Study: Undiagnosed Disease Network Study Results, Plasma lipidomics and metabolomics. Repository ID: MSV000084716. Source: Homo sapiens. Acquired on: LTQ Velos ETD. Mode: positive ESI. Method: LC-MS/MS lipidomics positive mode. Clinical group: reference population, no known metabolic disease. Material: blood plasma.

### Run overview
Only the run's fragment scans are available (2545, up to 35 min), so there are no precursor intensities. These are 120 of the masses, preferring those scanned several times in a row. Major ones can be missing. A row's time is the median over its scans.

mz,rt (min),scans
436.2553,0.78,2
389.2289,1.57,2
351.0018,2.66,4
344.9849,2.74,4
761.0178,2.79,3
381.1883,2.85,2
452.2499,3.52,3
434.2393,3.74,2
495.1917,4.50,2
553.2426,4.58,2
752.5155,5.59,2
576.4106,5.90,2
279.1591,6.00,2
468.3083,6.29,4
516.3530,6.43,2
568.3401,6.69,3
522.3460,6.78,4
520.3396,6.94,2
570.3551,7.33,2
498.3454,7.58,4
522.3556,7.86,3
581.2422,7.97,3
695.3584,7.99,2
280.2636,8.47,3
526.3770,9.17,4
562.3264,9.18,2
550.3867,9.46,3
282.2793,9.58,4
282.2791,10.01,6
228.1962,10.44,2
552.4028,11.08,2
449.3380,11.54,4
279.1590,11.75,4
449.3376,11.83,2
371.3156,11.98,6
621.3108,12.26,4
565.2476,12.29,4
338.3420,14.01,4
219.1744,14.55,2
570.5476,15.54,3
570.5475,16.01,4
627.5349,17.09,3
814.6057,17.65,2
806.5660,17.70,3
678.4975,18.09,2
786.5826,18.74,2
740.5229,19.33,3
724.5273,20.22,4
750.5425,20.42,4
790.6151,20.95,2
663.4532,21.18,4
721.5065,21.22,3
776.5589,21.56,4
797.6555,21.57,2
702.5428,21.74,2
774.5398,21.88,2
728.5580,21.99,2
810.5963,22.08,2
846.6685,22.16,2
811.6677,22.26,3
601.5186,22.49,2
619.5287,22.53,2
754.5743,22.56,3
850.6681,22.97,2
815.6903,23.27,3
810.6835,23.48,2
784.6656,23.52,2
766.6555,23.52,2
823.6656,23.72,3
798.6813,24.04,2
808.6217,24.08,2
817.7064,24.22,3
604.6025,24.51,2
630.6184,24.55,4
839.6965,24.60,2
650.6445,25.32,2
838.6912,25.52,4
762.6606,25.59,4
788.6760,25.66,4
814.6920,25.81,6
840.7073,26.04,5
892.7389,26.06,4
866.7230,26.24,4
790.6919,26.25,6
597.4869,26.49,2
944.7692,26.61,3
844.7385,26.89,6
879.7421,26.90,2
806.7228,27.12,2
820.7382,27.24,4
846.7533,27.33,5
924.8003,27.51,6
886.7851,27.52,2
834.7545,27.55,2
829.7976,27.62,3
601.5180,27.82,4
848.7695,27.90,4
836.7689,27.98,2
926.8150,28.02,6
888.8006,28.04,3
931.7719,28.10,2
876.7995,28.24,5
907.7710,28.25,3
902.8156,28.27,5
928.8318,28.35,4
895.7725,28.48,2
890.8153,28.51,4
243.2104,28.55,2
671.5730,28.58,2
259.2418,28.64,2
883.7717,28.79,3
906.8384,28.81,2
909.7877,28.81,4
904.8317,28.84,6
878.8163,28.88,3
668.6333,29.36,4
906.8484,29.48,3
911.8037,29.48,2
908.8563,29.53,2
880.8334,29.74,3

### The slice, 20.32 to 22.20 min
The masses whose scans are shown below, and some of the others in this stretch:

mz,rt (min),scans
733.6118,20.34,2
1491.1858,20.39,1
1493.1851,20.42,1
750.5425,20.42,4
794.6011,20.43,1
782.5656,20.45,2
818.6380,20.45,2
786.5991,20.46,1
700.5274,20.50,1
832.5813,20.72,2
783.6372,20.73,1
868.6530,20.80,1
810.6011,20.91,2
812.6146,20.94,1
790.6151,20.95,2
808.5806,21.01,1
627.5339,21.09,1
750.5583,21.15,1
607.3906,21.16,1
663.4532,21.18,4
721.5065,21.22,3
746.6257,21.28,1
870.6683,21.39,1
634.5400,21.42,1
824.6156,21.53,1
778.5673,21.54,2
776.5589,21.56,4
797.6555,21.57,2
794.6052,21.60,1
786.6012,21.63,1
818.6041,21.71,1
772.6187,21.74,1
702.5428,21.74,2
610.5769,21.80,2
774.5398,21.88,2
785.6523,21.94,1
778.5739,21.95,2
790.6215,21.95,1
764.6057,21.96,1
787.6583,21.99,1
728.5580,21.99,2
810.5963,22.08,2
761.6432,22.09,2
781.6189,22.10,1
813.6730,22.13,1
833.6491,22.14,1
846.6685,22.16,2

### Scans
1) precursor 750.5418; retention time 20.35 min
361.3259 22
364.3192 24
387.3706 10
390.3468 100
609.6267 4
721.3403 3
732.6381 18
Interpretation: The ion is C43H77NO7P+. A better scan would help confirm this.

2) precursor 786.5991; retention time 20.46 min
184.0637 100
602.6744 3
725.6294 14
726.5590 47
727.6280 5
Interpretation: Ion formula probably C44H85NO8P+.

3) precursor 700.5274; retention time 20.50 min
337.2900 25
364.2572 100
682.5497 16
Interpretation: Ion formula probably C39H75NO7P+. A better scan would help confirm this.

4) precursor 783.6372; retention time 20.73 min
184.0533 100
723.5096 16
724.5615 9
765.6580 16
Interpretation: Probably SM 40:3;O2, C45H87N2O6P, as [M+H]+. A better scan would help confirm this.

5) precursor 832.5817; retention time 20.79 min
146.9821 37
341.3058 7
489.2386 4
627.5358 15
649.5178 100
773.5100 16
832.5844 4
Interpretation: Neutral losses: C3H9N to 773.5100. Fragments: 773.5100 C43H75NaO8P+, 627.5358 C41H71O4+, 146.9821 C2H5NaO4P+. A weak lead: PC 38:4, C46H84NO8P, [M+Na]+.

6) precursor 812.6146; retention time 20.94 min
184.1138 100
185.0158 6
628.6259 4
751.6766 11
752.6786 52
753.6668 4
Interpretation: The ion is C46H87NO8P+. A better scan would help confirm this.

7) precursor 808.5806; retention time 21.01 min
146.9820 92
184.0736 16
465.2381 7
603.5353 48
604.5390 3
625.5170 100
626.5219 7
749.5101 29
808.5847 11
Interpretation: Neutral losses: C3H9N to 749.5101. Fragments: 749.5101 C41H75NaO8P+, 465.2381 C23H39NaO6P+, 146.9820 C2H5NaO4P+. The ion is C44H84NNaO8P+.

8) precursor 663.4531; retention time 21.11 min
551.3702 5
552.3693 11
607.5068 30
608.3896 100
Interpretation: The ion is C42H64O4P+. A better scan would help confirm this. Some main peaks are unassigned, so the spectrum may be mixed.

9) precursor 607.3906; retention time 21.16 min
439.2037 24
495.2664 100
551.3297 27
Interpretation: Neutral losses: C4H8 to 551.3297. Fragment formulas: 551.3297 C34H48O4P+, 495.2664 C30H40O4P+. Likely formula C38H55O4P ([M+H]+, ion C38H56O4P+).
Ranked candidates for C38H55O4P [M+H]+: CC(C)(C)c1ccc(OP(=O)(Oc2ccc(C(C)(C)C)cc2C(C)(C)C)Oc2ccc(C(C)(C)C)cc2C(C)(C)C)cc1 (in silico) (16%); (2-tert-butylphenyl) bis(2,4-ditert-butylphenyl) phosphate, CC(C)(C)c1ccc(OP(=O)(Oc2ccccc2C(C)(C)C)Oc2ccc(C(C)(C)C)cc2C(C)(C)C)c(C(C)(C)C)c1 (4%); not listed (80%)

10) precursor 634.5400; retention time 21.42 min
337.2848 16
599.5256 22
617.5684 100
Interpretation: Reads as inorganic or metal-containing ion.

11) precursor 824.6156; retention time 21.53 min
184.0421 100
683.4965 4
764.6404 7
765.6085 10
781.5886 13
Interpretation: Ion formula probably C47H87NO8P+. A better scan would help confirm this.

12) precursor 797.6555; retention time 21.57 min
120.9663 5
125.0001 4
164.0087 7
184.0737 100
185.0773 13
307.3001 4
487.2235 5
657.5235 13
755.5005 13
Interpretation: Ion formula probably C46H90N2O6P+. A better scan would help confirm this.

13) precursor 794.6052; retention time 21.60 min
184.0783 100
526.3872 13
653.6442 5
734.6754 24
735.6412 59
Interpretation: Ion formula probably C46H85NO7P+. Some main peaks are unassigned, so the spectrum may be mixed.

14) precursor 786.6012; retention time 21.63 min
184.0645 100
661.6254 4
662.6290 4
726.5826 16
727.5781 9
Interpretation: Neutral losses: C2H4O2 to 726.5826. The ion is C44H85NO8P+. A better scan would help confirm this.

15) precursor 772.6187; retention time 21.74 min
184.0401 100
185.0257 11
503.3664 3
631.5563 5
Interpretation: Likely formula C44H86NO7P ([M+H]+, ion C44H87NO7P+). Class: Glycerophospholipids. A better scan would help confirm this.

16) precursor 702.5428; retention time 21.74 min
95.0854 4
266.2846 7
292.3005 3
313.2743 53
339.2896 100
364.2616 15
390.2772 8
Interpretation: Fragment formulas: 390.2772 C20H41NO4P+, 364.2616 C18H39NO4P+, 339.2896 C21H39O3+, 313.2743 C19H37O3+, 266.2846 C18H36N+. The ion is C39H77NO7P+. Class: Glycerophospholipids.

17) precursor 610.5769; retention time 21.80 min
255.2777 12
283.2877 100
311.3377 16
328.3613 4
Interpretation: Ion formula probably C38H76NO4+.

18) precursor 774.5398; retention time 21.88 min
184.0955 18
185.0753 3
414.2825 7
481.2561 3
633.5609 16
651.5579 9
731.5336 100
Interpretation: Neutral losses: HNCO to 731.5336. A weak lead: PE O-38:5, C43H78NO7P, [M+Na]+. A better scan would help confirm this.

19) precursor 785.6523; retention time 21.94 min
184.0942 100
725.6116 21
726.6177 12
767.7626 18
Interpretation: Ion formula probably C45H90N2O6P+.

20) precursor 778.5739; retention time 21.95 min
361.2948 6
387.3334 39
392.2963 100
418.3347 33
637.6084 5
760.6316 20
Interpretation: Ion formula probably C45H81NO7P+.

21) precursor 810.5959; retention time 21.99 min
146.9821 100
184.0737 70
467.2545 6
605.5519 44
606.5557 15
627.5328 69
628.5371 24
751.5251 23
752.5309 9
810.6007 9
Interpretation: Neutral losses: C3H9N to 751.5251. The ion is C44H86NNaO8P+. A better scan would help confirm this.

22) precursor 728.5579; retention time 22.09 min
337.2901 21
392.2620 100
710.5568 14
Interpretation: Ion formula probably C41H79NO7P+.

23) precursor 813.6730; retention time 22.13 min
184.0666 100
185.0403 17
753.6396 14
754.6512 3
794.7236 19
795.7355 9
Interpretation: Ion formula probably C47H92N2O6P+. What was isolated is the M+2 isotope of that ion.

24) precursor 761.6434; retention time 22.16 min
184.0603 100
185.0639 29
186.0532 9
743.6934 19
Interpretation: Ion formula probably C43H88N2O6P+. What was isolated is the M+2 isotope of that ion.

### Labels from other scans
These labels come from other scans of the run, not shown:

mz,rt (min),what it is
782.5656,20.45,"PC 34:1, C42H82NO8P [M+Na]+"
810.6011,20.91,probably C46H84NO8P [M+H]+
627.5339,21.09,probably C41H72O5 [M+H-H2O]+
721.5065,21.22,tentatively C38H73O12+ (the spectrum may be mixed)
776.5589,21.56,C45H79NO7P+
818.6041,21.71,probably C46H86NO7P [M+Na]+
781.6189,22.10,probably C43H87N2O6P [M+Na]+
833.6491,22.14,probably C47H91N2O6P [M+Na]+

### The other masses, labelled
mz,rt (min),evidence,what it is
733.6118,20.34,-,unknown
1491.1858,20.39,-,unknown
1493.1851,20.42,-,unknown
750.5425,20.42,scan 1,probably C43H77NO7P+
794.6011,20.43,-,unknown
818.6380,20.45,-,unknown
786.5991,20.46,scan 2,tentatively C44H85NO8P+
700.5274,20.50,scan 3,tentatively C39H75NO7P+
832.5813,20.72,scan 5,"tentatively PC 38:4, C46H84NO8P [M+Na]+"
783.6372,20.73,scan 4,"likely SM 40:3;O2, C45H87N2O6P [M+H]+"
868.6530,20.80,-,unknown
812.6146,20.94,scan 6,probably C46H87NO8P+
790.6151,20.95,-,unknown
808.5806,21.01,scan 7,C44H84NNaO8P+
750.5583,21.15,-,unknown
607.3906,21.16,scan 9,probably C38H55O4P [M+H]+
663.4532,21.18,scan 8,probably C42H64O4P+ (the spectrum may be mixed)
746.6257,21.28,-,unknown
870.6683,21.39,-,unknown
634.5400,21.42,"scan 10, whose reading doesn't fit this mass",unknown
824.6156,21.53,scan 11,tentatively C47H87NO8P+
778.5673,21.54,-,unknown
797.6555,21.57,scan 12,tentatively C46H90N2O6P+
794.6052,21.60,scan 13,tentatively C46H85NO7P+ (the spectrum may be mixed)
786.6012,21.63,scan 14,probably C44H85NO8P+
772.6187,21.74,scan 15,probably C44H86NO7P [M+H]+
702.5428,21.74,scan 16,C39H77NO7P+
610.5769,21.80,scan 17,tentatively C38H76NO4+
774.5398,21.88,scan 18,"tentatively PE O-38:5, C43H78NO7P [M+Na]+"
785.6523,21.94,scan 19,tentatively C45H90N2O6P+
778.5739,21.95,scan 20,tentatively C45H81NO7P+
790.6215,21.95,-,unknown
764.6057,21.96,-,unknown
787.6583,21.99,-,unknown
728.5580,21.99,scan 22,tentatively C41H79NO7P+
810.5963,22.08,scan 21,probably C44H86NNaO8P+
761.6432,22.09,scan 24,perhaps an isotope peak of C43H88N2O6P+
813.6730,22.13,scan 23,perhaps an isotope peak of C47H92N2O6P+
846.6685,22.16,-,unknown